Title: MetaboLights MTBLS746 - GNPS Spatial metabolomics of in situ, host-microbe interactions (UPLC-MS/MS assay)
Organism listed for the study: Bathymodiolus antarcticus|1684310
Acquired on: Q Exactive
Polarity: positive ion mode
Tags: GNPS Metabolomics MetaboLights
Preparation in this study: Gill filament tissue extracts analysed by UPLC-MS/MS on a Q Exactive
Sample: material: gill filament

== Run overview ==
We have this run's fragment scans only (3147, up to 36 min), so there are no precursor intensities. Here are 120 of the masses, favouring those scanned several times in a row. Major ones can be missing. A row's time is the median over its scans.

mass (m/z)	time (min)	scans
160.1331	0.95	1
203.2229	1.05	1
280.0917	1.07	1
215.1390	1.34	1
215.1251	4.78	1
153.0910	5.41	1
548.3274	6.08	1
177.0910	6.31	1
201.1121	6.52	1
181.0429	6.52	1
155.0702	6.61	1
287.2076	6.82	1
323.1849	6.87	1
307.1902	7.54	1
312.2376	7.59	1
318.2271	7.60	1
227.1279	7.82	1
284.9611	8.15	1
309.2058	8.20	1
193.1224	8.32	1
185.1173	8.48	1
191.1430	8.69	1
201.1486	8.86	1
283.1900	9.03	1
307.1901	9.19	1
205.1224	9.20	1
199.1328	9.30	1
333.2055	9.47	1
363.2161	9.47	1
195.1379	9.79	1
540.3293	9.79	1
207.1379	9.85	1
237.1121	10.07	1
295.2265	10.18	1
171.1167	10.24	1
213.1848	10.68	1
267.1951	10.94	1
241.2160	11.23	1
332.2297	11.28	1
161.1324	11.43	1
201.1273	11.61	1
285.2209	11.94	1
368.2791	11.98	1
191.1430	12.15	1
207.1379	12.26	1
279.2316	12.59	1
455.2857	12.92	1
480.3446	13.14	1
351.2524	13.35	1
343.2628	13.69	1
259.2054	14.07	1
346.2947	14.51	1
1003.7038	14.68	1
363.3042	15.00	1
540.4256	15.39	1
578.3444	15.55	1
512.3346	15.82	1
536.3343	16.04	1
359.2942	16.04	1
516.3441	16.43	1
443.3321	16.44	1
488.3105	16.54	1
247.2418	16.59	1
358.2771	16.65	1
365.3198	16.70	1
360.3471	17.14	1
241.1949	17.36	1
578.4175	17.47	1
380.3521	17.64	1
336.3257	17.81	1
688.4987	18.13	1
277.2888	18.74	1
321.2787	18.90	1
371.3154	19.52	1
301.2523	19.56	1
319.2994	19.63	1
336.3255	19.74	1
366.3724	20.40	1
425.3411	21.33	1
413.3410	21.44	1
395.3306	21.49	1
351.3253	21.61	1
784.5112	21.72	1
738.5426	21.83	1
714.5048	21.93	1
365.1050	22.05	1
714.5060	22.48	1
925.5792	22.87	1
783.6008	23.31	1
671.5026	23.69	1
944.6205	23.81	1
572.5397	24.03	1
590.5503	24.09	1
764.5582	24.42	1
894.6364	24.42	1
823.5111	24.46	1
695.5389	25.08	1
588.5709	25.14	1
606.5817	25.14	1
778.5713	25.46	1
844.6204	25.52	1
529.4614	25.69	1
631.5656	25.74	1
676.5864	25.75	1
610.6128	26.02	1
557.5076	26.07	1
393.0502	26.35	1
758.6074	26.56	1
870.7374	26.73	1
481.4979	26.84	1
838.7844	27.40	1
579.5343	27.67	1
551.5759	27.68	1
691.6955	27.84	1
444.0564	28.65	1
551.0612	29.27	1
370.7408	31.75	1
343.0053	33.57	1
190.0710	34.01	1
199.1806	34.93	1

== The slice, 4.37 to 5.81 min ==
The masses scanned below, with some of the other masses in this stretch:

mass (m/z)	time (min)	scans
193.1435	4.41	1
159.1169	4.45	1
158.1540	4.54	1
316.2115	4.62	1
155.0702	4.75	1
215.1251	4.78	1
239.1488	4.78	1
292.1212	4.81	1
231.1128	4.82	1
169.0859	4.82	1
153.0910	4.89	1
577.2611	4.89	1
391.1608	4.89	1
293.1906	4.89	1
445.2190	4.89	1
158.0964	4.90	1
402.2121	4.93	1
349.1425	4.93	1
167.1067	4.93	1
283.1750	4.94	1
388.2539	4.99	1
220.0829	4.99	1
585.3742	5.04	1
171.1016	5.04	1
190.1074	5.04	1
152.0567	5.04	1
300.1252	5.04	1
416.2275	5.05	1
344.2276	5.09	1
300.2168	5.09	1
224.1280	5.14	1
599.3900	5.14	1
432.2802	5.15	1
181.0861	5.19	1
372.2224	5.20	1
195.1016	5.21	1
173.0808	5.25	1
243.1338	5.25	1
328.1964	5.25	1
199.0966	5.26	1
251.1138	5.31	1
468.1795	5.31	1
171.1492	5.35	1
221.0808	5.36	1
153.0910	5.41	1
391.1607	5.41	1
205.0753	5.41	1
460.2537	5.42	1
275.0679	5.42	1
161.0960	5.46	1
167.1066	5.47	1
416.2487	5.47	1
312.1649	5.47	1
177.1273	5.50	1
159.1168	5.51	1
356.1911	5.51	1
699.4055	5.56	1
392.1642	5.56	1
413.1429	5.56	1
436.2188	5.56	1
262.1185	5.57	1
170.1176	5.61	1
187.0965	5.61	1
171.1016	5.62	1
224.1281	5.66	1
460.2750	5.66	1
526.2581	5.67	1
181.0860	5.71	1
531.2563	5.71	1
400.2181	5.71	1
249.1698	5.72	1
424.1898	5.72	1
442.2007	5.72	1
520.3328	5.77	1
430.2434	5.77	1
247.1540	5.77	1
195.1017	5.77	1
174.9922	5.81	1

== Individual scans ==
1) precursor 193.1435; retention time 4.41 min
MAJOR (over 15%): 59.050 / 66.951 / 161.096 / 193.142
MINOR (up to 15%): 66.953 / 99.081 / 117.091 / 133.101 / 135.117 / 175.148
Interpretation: Ion C9H21O4+, likely [M+H]+ of C9H20O4; structure open. Confidence 0.92.
Fragment ions: m/z 59.050 C3H7O+ | m/z 193.142 C9H21O4+ precursor
Candidates for C9H20O4 [M+H]+, with the chance of each: 2-[2-(2-hydroxypropoxy)propoxy]propan-1-ol, CC(O)COC(C)COC(C)CO 22% | 3-[3-(3-hydroxypropoxy)propoxy]propan-1-ol, OCCCOCCCOCCCO 8% | 1-[2-(2-hydroxypropoxy)propoxy]propan-2-ol, CC(O)COCC(C)OCC(C)O 3% | not listed 67%

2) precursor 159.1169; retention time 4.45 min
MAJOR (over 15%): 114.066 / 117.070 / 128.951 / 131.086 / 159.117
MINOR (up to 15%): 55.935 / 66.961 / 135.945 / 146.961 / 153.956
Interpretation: Ion formula C12H15+; adduct and structure open.

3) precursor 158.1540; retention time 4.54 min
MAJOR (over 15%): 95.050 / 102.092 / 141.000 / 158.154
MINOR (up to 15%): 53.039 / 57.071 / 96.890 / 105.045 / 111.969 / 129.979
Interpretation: Ion C9H20NO+, likely [M+H]+ of C9H19NO; structure open.

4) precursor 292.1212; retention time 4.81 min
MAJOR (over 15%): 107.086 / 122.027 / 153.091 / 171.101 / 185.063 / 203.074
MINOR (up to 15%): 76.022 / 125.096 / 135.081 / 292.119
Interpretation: Ion C12H22NO5S+, likely [M+H]+ of C12H21NO5S; structure open. Confidence 0.96.
Fragment ions: m/z 76.022 C2H6NS+ | m/z 107.086 C8H11+ | m/z 122.027 C3H8NO2S+ | m/z 125.096 C8H13O+ | m/z 135.081 C9H11O+ | m/z 153.091 C9H13O2+ | m/z 171.101 C9H15O3+ | m/z 185.063 C9H13O2S+ | m/z 203.074 C9H15O3S+ (loss of C3H7NO2) | m/z 292.119 C12H22NO5S+ precursor

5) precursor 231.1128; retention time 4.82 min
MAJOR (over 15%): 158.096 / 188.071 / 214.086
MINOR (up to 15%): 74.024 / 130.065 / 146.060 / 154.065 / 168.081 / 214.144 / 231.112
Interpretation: Putatively Tetrahydroharman-3-carboxylic acid (C13H14N2O2, [M+H]+): CC1NC(C(=O)O)Cc2c1[nH]c1ccccc21.
Fragment ions: m/z 74.024 C2H4NO2+ | m/z 130.065 C9H8N+ indolylmethyl (quinolinium) | m/z 146.060 C9H8NO+ (loss of C4H7NO) | m/z 154.065 C11H8N+ (loss of C2H7NO2) | m/z 158.096 C11H12N+ (loss of C2H3NO2) | m/z 168.081 C12H10N+ (loss of CH5NO2) | m/z 188.071 C11H10NO2+ (loss of C2H5N) | m/z 214.086 C13H12NO2+ (loss of NH3) | m/z 231.112 C13H15N2O2+ precursor

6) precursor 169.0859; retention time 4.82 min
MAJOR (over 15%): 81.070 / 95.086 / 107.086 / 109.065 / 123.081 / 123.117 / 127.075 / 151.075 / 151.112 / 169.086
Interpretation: Ion formula C9H13O3+; adduct and structure open. Confidence 1.00.
Fragment ions: m/z 81.070 C6H9+ (loss of C3H4O3) | m/z 95.086 C7H11+ (loss of C2H2O3) | m/z 107.086 C8H11+ (loss of CH2O3) | m/z 109.065 C7H9O+ (loss of C2H4O2) | m/z 123.081 C8H11O+ (loss of CH2O2) | m/z 127.075 C7H11O2+ (loss of C2H2O) | m/z 151.075 C9H11O2+ (loss of H2O) | m/z 169.086 C9H13O3+ precursor
Candidates for C9H12O3 [M+H]+, with the chance of each: 3-methyl-2-(3-oxobutyl)-2H-furan-5-one, CC(=O)CCC1OC(=O)C=C1C 18% | Epoxyoxophorone, CC1(C)CC(=O)C2OC2(C)C1=O 4% | 2-(3-oxobutyl)cyclopentane-1,3-dione, CC(=O)CCC1C(=O)CCC1=O 3% | CC(=O)CCC1=C(C)COC1=O (in silico) 3% | not listed 72%

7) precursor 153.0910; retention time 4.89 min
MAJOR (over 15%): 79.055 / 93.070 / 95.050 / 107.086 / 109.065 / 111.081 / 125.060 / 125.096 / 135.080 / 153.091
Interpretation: Ion formula C9H13O2+; adduct and structure open. Confidence 1.00.
Fragment ions: m/z 79.055 C6H7+ (loss of C3H6O2) | m/z 93.070 C7H9+ (loss of C2H4O2) | m/z 95.050 C6H7O+ (loss of C3H6O) | m/z 107.086 C8H11+ (loss of CH2O2) | m/z 109.065 C7H9O+ (loss of C2H4O) | m/z 111.081 C7H11O+ (loss of C2H2O) | m/z 125.060 C7H9O2+ (loss of C2H4) | m/z 125.096 C8H13O+ (loss of CO) | m/z 135.080 C9H11O+ (loss of H2O) | m/z 153.091 C9H13O2+ precursor

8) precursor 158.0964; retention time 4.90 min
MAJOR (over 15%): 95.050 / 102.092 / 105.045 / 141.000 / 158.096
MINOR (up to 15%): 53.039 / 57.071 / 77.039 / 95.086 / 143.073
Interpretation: Tentative composition C11H12N+. This spectrum alone may not be enough to confirm it.

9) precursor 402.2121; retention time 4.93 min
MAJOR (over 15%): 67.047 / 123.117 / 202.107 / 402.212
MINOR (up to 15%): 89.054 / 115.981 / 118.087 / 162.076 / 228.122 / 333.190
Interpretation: Ion C19H32NO8+, likely [M+H]+ of C19H31NO8; structure open. Confidence 0.92.
Fragment ions: m/z 118.087 C5H12NO2+ | m/z 123.117 C9H15+ | m/z 162.076 C6H12NO4+ | m/z 202.107 C9H16NO4+ | m/z 402.212 C19H32NO8+ precursor
Candidates for C19H31NO8 [M+H]+, with the chance of each: CC1(C)CC(OC(=O)CCC(=O)O)CC(C)(C)N1CCOC(=O)CCC(=O)O (in silico) 22% | not listed 78%

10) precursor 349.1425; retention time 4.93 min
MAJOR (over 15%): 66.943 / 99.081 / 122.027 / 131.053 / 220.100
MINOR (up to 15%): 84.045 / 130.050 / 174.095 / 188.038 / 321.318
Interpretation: Neutral losses: C5H7NO3 to 220.100. Low-mass fragments fit 130.050 C5H8NO3+, 99.081 C6H11O+, 84.045 C4H6NO+.

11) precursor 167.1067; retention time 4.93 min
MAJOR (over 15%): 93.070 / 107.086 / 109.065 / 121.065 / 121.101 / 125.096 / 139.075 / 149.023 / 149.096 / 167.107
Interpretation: Ion formula C10H15O2+; adduct and structure open. Confidence 1.00.
Fragment ions: m/z 93.070 C7H9+ (loss of C3H6O2) | m/z 107.086 C8H11+ (loss of C2H4O2) | m/z 109.065 C7H9O+ (loss of C3H6O) | m/z 121.065 C8H9O+ (loss of C2H6O) | m/z 125.096 C8H13O+ (loss of C2H2O) | m/z 139.075 C8H11O2+ (loss of C2H4) | m/z 149.096 C10H13O+ (loss of H2O) | m/z 167.107 C10H15O2+ precursor

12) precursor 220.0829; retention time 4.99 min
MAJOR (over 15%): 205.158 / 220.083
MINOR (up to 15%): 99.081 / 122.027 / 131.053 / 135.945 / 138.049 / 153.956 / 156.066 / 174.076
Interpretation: Low-mass fragments fit 156.066 C7H10NO3+, 99.081 C6H11O+.

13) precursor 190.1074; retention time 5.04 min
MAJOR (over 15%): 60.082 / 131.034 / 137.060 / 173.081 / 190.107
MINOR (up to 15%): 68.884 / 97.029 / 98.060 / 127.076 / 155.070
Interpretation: Ion formula C8H16NO4+; adduct and structure open. Confidence 0.97.
Fragment ions: m/z 60.082 C3H10N+ | m/z 97.029 C5H5O2+ | m/z 98.060 C5H8NO+ (loss of C3H8O3) | m/z 127.076 C7H11O2+ (loss of CH5NO2) | m/z 131.034 C5H7O4+ (loss of C3H9N) | m/z 137.060 C8H9O2+ (loss of 2 H2O + NH3) | m/z 155.070 C8H11O3+ (loss of H2O + NH3) | m/z 173.081 C8H13O4+ (loss of NH3) | m/z 190.107 C8H16NO4+ precursor

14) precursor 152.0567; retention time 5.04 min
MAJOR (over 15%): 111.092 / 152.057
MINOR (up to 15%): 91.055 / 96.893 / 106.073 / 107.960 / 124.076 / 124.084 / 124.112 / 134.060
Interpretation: Tentative composition C5H6N5O+. This spectrum alone may not be enough to confirm it.

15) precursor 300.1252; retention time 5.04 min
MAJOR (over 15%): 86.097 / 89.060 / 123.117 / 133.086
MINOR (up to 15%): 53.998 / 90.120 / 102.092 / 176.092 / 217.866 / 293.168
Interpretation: Low-mass fragments fit 133.086 C6H13O3+, 123.117 C9H15+, 89.060 C4H9O2+, 86.097 C5H12N+.

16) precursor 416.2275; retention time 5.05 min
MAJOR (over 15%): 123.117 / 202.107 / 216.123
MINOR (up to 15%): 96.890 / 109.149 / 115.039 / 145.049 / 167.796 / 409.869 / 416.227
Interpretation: Ion C20H34NO8+, likely [M+H]+ of C20H33NO8; structure open. Confidence 0.90.
Fragment ions: m/z 115.039 C5H7O3+ | m/z 123.117 C9H15+ | m/z 145.049 C6H9O4+ | m/z 202.107 C9H16NO4+ | m/z 216.123 C10H18NO4+ | m/z 416.227 C20H34NO8+ precursor
Candidates for C20H33NO8 [M+H]+, with the chance of each: COC(=O)CCC(=O)OC1CC(C)(C)N(CCOC(=O)CCC(=O)O)C(C)(C)C1 (in silico) 21% | not listed 79%

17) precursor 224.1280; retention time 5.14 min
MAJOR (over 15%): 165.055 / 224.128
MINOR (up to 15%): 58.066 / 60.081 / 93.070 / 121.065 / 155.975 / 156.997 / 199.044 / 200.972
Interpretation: Ion formula C12H18NO3+; adduct and structure open. Confidence 1.00.
Fragment ions: m/z 58.066 C3H8N+ | m/z 60.081 C3H10N+ | m/z 93.070 C7H9+ | m/z 121.065 C8H9O+ | m/z 165.055 C9H9O3+ (loss of C3H9N) | m/z 224.128 C12H18NO3+ precursor

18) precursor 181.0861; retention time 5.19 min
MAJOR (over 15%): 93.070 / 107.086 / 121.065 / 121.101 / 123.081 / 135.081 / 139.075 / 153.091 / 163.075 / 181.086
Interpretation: Level 3: related to the [M+H-H2O]+ ion of 3,4-dihydroxyphenylglycol, OCC(O)c1ccc(O)c(O)c1, with +C2H4 (+28.0313 Da). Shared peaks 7, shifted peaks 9. Ion formula C10H13O3+. The link is tentative.
Fragment ions: m/z 93.070 C7H9+ (loss of C3H4O3) | m/z 107.086 C8H11+ (loss of C2H2O3) | m/z 121.065 C8H9O+ (loss of C2H4O2) | m/z 123.081 C8H11O+ (loss of C2H2O2) | m/z 135.081 C9H11O+ (loss of CH2O2) | m/z 139.075 C8H11O2+ (loss of C2H2O) | m/z 153.091 C9H13O2+ (loss of CO) | m/z 163.075 C10H11O2+ (loss of H2O) | m/z 181.086 C10H13O3+ precursor

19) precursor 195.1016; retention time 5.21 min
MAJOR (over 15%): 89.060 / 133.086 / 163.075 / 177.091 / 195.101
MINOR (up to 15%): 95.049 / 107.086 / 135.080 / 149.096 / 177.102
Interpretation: Ion formula C11H15O3+; adduct and structure open. Confidence 1.00.
Fragment ions: m/z 95.049 C6H7O+ | m/z 107.086 C8H11+ (loss of C3H4O3) | m/z 135.080 C9H11O+ (loss of C2H4O2) | m/z 149.096 C10H13O+ (loss of CH2O2) | m/z 163.075 C10H11O2+ (loss of CH4O) | m/z 177.091 C11H13O2+ (loss of H2O) | m/z 195.101 C11H15O3+ precursor

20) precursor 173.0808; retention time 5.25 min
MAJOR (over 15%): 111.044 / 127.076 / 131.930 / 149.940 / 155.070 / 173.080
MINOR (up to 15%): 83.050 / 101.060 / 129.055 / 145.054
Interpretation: Ion formula C8H13O4+; adduct and structure open. Confidence 0.96.
Fragment ions: m/z 83.050 C5H7O+ (loss of C3H6O3) | m/z 101.060 C5H9O2+ (loss of C3H4O2) | m/z 111.044 C6H7O2+ (loss of C2H6O2) | m/z 127.076 C7H11O2+ (loss of CH2O2) | m/z 129.055 C6H9O3+ (loss of C2H4O) | m/z 155.070 C8H11O3+ (loss of H2O) | m/z 173.080 C8H13O4+ precursor

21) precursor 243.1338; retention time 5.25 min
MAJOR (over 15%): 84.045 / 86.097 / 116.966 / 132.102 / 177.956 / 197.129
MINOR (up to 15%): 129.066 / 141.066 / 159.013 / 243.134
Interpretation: Ion formula C11H19N2O4+; adduct and structure open. Confidence 1.00. Likely class: Carboxylic acids and derivatives.
Fragment ions: m/z 84.045 C4H6NO+ | m/z 86.097 C5H12N+ | m/z 129.066 C5H9N2O2+ | m/z 132.102 C6H14NO2+ | m/z 141.066 C6H9N2O2+ | m/z 197.129 C10H17N2O2+ (loss of CH2O2) | m/z 243.134 C11H19N2O4+ precursor

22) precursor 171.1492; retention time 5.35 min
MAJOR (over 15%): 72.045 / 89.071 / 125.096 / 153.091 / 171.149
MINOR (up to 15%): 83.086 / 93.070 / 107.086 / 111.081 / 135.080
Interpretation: Ion C9H19N2O+, likely [M+H]+ of C9H18N2O; structure open. Confidence 0.97.
Fragment ions: m/z 72.045 C3H6NO+ (loss of C6H13N) | m/z 83.086 C6H11+ (loss of C3H8N2O) | m/z 89.071 C3H9N2O+ (loss of C6H10) | m/z 93.070 C7H9+ | m/z 107.086 C8H11+ | m/z 111.081 C7H11O+ (loss of C2H8N2) | m/z 125.096 C8H13O+ (loss of CH6N2) | m/z 171.149 C9H19N2O+ precursor
Candidates for C9H18N2O [M+H]+, with the chance of each: 3-Cyclohexyl-1,1-dimethylurea, CN(C)C(=O)NC1CCCCC1 22% | not listed 78%

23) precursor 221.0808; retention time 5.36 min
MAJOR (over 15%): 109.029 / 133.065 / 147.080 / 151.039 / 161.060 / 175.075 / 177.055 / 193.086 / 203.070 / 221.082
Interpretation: Ion formula C12H13O4+; adduct and structure open. Confidence 1.00.
Fragment ions: m/z 109.029 C6H5O2+ | m/z 133.065 C9H9O+ (loss of C3H4O3) | m/z 147.080 C10H11O+ (loss of C2H2O3) | m/z 151.039 C8H7O3+ (loss of C4H6O) | m/z 161.060 C10H9O2+ (loss of C2H4O2) | m/z 175.075 C11H11O2+ (loss of CH2O2) | m/z 177.055 C10H9O3+ (loss of C2H4O) | m/z 193.086 C11H13O3+ (loss of CO) | m/z 203.070 C12H11O3+ (loss of H2O) | m/z 221.082 C12H13O4+ precursor

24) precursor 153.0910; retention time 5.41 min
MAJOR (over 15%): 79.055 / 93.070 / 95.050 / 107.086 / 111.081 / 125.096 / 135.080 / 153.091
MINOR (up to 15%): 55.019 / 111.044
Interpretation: Ion formula C9H13O2+; adduct and structure open. Confidence 1.00.
Fragment ions: m/z 55.019 C3H3O+ (loss of C6H10O) | m/z 79.055 C6H7+ (loss of C3H6O2) | m/z 93.070 C7H9+ (loss of C2H4O2) | m/z 95.050 C6H7O+ (loss of C3H6O) | m/z 107.086 C8H11+ (loss of CH2O2) | m/z 111.044 C6H7O2+ (loss of C3H6) | m/z 111.081 C7H11O+ (loss of C2H2O) | m/z 125.096 C8H13O+ (loss of CO) | m/z 135.080 C9H11O+ (loss of H2O) | m/z 153.091 C9H13O2+ precursor

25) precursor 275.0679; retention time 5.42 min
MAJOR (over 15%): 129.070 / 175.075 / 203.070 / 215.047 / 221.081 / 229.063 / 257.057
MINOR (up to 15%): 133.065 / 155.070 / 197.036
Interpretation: Tentative composition C12H16ClO5+. Confidence 0.74.
Fragment ions: m/z 129.070 C10H9+ | m/z 133.065 C9H9O+ | m/z 155.070 C8H11O3+ | m/z 175.075 C11H11O2+ | m/z 197.036 C10H10ClO2+ (loss of C2H6O3) | m/z 203.070 C12H11O3+ | m/z 215.047 C10H12ClO3+ (loss of C2H4O2) | m/z 221.081 C12H13O4+ | m/z 229.063 C11H14ClO3+ (loss of CH2O2) | m/z 257.057 C12H14ClO4+ (loss of H2O)

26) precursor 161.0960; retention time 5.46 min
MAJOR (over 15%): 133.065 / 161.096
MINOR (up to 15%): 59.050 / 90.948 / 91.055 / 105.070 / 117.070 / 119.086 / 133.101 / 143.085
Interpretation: Ion formula C11H13O+; adduct and structure open. Confidence 1.00.
Fragment ions: m/z 91.055 C7H7+ (loss of C4H6O) | m/z 105.070 C8H9+ (loss of C3H4O) | m/z 119.086 C9H11+ (loss of C2H2O) | m/z 133.065 C9H9O+ (loss of C2H4) | m/z 161.096 C11H13O+ precursor

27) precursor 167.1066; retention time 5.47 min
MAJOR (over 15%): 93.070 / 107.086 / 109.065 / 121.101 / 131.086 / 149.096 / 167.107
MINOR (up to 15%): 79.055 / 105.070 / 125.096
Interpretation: Ion formula C10H15O2+; adduct and structure open. Confidence 1.00.
Fragment ions: m/z 79.055 C6H7+ (loss of C4H8O2) | m/z 93.070 C7H9+ (loss of C3H6O2) | m/z 105.070 C8H9+ (loss of C2H6O2) | m/z 107.086 C8H11+ (loss of C2H4O2) | m/z 109.065 C7H9O+ (loss of C3H6O) | m/z 125.096 C8H13O+ (loss of C2H2O) | m/z 131.086 C10H11+ (loss of 2 H2O) | m/z 149.096 C10H13O+ (loss of H2O) | m/z 167.107 C10H15O2+ precursor

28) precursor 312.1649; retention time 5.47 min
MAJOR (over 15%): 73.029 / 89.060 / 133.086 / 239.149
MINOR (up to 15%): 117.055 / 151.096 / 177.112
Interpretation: Ion C12H26NO8+, likely [M+NH4]+ of C12H22O8; structure open. Confidence 0.74.
Fragment ions: m/z 73.029 C3H5O2+ | m/z 89.060 C4H9O2+ | m/z 133.086 C6H13O3+ | m/z 177.112 C8H17O4+ | m/z 239.149 C10H23O6+ (loss of C2H3NO2)
Candidates for C12H22O8 [M+NH4]+, with the chance of each: O=COCCOCCOCCOCCOCCOC=O (in silico) 18% | not listed 82%

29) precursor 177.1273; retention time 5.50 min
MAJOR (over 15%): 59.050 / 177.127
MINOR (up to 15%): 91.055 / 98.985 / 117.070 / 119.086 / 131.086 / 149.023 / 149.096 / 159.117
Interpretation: Ion formula C12H17O+; adduct and structure open. Confidence 0.98.
Fragment ions: m/z 59.050 C3H7O+ | m/z 91.055 C7H7+ (loss of C5H10O) | m/z 117.070 C9H9+ (loss of C3H8O) | m/z 119.086 C9H11+ (loss of C3H6O) | m/z 131.086 C10H11+ (loss of C2H6O) | m/z 149.096 C10H13O+ (loss of C2H4) | m/z 159.117 C12H15+ (loss of H2O) | m/z 177.127 C12H17O+ precursor

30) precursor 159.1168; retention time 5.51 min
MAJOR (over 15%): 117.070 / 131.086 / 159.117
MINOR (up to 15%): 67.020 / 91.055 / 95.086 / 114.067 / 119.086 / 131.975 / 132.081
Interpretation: Ion formula C12H15+; adduct and structure open. Confidence 0.97.
Fragment ions: m/z 91.055 C7H7+ (loss of C5H8) | m/z 95.086 C7H11+ (loss of C5H4) | m/z 117.070 C9H9+ (loss of C3H6) | m/z 119.086 C9H11+ (loss of C3H4) | m/z 131.086 C10H11+ (loss of C2H4) | m/z 159.117 C12H15+ precursor

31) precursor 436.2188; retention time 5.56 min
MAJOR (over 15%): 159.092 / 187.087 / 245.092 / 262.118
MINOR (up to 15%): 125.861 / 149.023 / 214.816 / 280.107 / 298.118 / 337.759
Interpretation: Low-mass fragments fit 159.092 C10H11N2+, 149.023 C8H5O3+.

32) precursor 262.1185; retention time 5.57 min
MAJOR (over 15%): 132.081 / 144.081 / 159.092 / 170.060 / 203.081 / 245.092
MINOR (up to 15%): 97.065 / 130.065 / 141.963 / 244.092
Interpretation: [M+H]+, C13H15N3O3, c1(CC(N)C(=O)NCC(=O)O)c[nH]c2ccccc12, Trp-gly [level 2].
Fragment ions: m/z 130.065 C9H8N+ indolylmethyl (quinolinium) | m/z 132.081 C9H10N+ | m/z 144.081 C10H10N+ | m/z 159.092 C10H11N2+ tryptophan immonium | m/z 170.060 C11H8NO+ (loss of C2H8N2O2) | m/z 203.081 C11H11N2O2+ (loss of C2H5NO) | m/z 245.092 C13H13N2O3+ (loss of NH3)

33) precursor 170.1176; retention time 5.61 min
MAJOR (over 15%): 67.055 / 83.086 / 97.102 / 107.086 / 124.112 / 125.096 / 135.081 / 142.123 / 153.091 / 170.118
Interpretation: Ion formula C9H16NO2+; adduct and structure open. Confidence 1.00.
Fragment ions: m/z 67.055 C5H7+ | m/z 83.086 C6H11+ (loss of C3H5NO2) | m/z 97.102 C7H13+ (loss of C2H3NO2) | m/z 107.086 C8H11+ (loss of CH5NO2) | m/z 124.112 C8H14N+ (loss of CH2O2) | m/z 125.096 C8H13O+ (loss of CH3NO) | m/z 135.081 C9H11O+ (loss of H2O + NH3) | m/z 142.123 C8H16NO+ (loss of CO) | m/z 153.091 C9H13O2+ (loss of NH3) | m/z 170.118 C9H16NO2+ precursor
Candidates for C9H17NO3 [M+H-H2O]+, with the chance of each: 9-amino-9-oxononanoic acid, NC(=O)CCCCCCCC(=O)O 10% | not listed 90%

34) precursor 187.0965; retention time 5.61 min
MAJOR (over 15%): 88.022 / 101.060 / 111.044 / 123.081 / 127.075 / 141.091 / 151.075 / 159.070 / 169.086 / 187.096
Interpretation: Ion formula C9H15O4+; adduct and structure open. Confidence 0.99.
Fragment ions: m/z 101.060 C5H9O2+ (loss of C4H6O2) | m/z 111.044 C6H7O2+ (loss of C3H8O2) | m/z 123.081 C8H11O+ (loss of CH2O2 + H2O) | m/z 127.075 C7H11O2+ (loss of C2H4O2) | m/z 141.091 C8H13O2+ (loss of CH2O2) | m/z 151.075 C9H11O2+ (loss of 2 H2O) | m/z 169.086 C9H13O3+ (loss of H2O) | m/z 187.096 C9H15O4+ precursor

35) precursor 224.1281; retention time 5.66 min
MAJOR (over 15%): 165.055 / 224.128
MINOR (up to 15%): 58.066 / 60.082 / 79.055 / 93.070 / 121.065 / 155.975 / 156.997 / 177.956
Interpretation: Ion formula C12H18NO3+; adduct and structure open. Confidence 1.00.
Fragment ions: m/z 58.066 C3H8N+ | m/z 60.082 C3H10N+ | m/z 79.055 C6H7+ | m/z 93.070 C7H9+ | m/z 121.065 C8H9O+ | m/z 165.055 C9H9O3+ (loss of C3H9N) | m/z 224.128 C12H18NO3+ precursor

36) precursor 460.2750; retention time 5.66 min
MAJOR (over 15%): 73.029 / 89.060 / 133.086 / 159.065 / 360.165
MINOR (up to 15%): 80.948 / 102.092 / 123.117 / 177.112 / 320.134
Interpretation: Ion C19H42NO11+, likely [M+NH4]+ of C19H38O11; structure open. Confidence 0.93.
Fragment ions: m/z 73.029 C3H5O2+ | m/z 89.060 C4H9O2+ | m/z 123.117 C9H15+ | m/z 133.086 C6H13O3+ | m/z 159.065 C7H11O4+ | m/z 177.112 C8H17O4+
Candidates for C19H38O11 [M+NH4]+, with the chance of each: O=COCCOCCOCCOCCOCCOCCOCCOCCOCCO (in silico) 21% | not listed 79%

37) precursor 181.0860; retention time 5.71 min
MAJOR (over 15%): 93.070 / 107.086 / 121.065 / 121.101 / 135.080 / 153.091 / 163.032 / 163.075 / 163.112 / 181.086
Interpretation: Ion formula C10H13O3+; adduct and structure open. Confidence 1.00.
Fragment ions: m/z 93.070 C7H9+ (loss of C3H4O3) | m/z 107.086 C8H11+ (loss of C2H2O3) | m/z 121.065 C8H9O+ (loss of C2H4O2) | m/z 135.080 C9H11O+ (loss of CH2O2) | m/z 153.091 C9H13O2+ (loss of CO) | m/z 163.075 C10H11O2+ (loss of H2O) | m/z 181.086 C10H13O3+ precursor

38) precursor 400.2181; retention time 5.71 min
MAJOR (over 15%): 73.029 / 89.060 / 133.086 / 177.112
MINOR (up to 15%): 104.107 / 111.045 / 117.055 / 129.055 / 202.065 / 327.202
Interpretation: Tentative composition C16H34NO10+. Confidence 0.65.
Fragment ions: m/z 73.029 C3H5O2+ | m/z 89.060 C4H9O2+ | m/z 133.086 C6H13O3+ | m/z 177.112 C8H17O4+ | m/z 327.202 C14H31O8+ (loss of C2H3NO2)
Candidates for C16H30O10 [M+NH4]+, with the chance of each: O=C(O)CCOCCOCCOCCOCCOCCOCCC(=O)O 38% | O=COCCOCCOCCOCCOCCOCCOCCOC=O (in silico) 3% | not listed 59%

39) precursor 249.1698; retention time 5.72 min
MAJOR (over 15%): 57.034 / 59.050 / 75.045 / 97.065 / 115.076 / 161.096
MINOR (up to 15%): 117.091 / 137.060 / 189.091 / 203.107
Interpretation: Ion C12H25O5+, likely [M+H]+ of C12H24O5; structure open. Confidence 0.95. Likely class: Organooxygen compounds.
Fragment ions: m/z 57.034 C3H5O+ | m/z 59.050 C3H7O+ | m/z 75.045 C3H7O2+ | m/z 97.065 C6H9O+ | m/z 115.076 C6H11O2+ | m/z 117.091 C6H13O2+ | m/z 161.096 C11H13O+

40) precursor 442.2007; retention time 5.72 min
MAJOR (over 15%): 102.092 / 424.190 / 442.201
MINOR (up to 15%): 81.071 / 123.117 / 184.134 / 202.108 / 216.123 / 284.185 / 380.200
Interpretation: Ranked ion formulas (unconfirmed): C20H32N3O6S+, score 0.22. Low-mass fragments fit 123.117 C9H15+, 102.092 C5H12NO+.

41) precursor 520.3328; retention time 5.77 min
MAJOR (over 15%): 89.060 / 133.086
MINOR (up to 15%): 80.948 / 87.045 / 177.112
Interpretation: Best structure, with high confidence: undecaethylene glycol, OCCOCCOCCOCCOCCOCCOCCOCCOCCOCCOCCO (C22H46O12, [M+NH4]+). Confidence 0.95. Likely class: Organooxygen compounds.
Fragment ions: m/z 87.045 C4H7O2+ | m/z 89.060 C4H9O2+ | m/z 133.086 C6H13O3+ | m/z 177.112 C8H17O4+
Candidates for C22H46O12 [M+NH4]+, with the chance of each: undecaethylene glycol, OCCOCCOCCOCCOCCOCCOCCOCCOCCOCCOCCO 95% | not listed 5%

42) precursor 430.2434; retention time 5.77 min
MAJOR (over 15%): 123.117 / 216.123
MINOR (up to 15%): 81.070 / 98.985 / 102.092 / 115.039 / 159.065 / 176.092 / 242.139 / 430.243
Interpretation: Ion formula C21H36NO8+; adduct and structure open. Confidence 0.99. Likely class: Carboxylic acids and derivatives.
Fragment ions: m/z 115.039 C5H7O3+ | m/z 123.117 C9H15+ | m/z 159.065 C7H11O4+ | m/z 216.123 C10H18NO4+ | m/z 242.139 C12H20NO4+ | m/z 430.243 C21H36NO8+ precursor

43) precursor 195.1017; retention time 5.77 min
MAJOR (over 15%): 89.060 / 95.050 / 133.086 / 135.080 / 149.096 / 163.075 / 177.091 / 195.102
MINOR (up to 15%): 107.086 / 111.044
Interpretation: Ion formula C11H15O3+; adduct and structure open. Confidence 1.00.
Fragment ions: m/z 95.050 C6H7O+ | m/z 107.086 C8H11+ (loss of C3H4O3) | m/z 111.044 C6H7O2+ (loss of C5H8O) | m/z 135.080 C9H11O+ (loss of C2H4O2) | m/z 149.096 C10H13O+ (loss of CH2O2) | m/z 163.075 C10H11O2+ (loss of CH4O) | m/z 177.091 C11H13O2+ (loss of H2O) | m/z 195.102 C11H15O3+ precursor

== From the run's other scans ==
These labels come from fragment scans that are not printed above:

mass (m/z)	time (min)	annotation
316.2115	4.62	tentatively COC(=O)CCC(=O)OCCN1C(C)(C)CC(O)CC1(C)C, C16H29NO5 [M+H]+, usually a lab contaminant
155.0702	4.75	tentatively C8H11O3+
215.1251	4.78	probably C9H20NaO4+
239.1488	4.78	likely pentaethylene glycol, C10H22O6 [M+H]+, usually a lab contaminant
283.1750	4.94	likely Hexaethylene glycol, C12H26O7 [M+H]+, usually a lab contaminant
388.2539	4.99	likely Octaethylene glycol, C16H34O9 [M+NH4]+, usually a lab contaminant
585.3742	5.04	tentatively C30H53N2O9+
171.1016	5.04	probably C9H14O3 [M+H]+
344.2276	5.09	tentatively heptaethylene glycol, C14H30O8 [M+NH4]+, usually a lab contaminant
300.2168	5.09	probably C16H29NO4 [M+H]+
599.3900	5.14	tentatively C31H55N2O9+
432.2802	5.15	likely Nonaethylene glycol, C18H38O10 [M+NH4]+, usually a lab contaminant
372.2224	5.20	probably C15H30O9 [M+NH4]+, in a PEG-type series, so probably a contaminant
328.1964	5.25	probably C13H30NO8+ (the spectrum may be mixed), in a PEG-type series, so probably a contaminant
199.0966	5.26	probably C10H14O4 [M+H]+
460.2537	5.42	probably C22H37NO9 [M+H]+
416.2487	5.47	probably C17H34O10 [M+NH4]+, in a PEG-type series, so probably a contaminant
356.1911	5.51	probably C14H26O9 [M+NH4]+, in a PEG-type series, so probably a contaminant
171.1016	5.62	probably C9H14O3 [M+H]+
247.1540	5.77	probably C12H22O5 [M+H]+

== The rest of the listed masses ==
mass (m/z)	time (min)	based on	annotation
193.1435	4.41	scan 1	probably C9H20O4 [M+H]+
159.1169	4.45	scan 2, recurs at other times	probably C12H15+ (perhaps background, or a peak's tail)
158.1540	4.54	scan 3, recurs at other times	probably C9H19NO [M+H]+ (perhaps background, or a peak's tail)
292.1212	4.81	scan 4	probably C12H21NO5S [M+H]+
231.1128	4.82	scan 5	putatively Tetrahydroharman-3-carboxylic acid, C13H14N2O2 [M+H]+
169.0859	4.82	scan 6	C9H13O3+
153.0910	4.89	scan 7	C9H13O2+
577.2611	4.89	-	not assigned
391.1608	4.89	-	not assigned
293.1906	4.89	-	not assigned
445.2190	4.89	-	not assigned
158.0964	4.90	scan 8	tentatively C11H12N+
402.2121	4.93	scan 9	probably C19H31NO8 [M+H]+
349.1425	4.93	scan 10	not assigned
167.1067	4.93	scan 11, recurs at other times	C10H15O2+ (perhaps background, or a peak's tail)
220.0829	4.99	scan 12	not assigned
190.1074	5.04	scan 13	C8H16NO4+
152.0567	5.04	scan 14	tentatively C5H6N5O+
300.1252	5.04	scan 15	not assigned
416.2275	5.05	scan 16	probably C20H33NO8 [M+H]+
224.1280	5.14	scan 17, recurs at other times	C12H18NO3+ (perhaps background, or a peak's tail)
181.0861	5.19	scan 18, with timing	probably [M+H-H2O]+ of the molecule that gives 199.0966 (C10H14O4)
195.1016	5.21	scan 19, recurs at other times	C11H15O3+ (perhaps background, or a peak's tail)
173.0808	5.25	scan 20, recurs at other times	C8H13O4+ (perhaps background, or a peak's tail)
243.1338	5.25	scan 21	C11H19N2O4+
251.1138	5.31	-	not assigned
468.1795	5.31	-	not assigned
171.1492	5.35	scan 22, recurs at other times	probably C9H18N2O [M+H]+ (perhaps background, or a peak's tail)
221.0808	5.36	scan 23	C12H13O4+
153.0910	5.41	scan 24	C9H13O2+
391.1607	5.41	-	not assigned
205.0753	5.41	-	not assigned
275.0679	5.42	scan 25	tentatively C12H16ClO5+
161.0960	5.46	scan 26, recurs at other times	C11H13O+ (perhaps background, or a peak's tail)
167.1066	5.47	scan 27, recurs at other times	C10H15O2+ (perhaps background, or a peak's tail)
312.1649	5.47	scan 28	probably C12H22O8 [M+NH4]+, in a PEG-type series, so probably a contaminant
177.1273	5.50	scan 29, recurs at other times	C12H17O+ (perhaps background, or a peak's tail)
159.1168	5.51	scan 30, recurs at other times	C12H15+ (perhaps background, or a peak's tail)
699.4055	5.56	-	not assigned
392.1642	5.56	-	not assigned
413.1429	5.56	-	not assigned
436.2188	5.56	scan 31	not assigned
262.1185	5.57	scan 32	putatively Trp-gly, C13H15N3O3 [M+H]+
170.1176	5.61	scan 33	C9H16NO2+
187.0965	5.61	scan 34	C9H15O4+
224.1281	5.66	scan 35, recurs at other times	C12H18NO3+ (perhaps background, or a peak's tail)
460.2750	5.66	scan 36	probably C19H38O11 [M+NH4]+, in a PEG-type series, so probably a contaminant
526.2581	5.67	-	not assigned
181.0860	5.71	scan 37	C10H13O3+
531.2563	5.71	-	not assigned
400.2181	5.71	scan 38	tentatively C16H34NO10+, in a PEG-type series, so probably a contaminant
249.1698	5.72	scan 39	probably C12H24O5 [M+H]+
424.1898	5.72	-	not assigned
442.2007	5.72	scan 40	not assigned
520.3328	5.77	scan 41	undecaethylene glycol, C22H46O12 [M+NH4]+, usually a lab contaminant
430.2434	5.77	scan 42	C21H36NO8+
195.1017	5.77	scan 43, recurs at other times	C11H15O3+ (perhaps background, or a peak's tail)
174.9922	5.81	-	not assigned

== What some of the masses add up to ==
- At 5.26 min, 2 masses probably come from one molecule, C10H14O4: 199.0966 [M+H]+ and 181.0861 [M+H-H2O]+.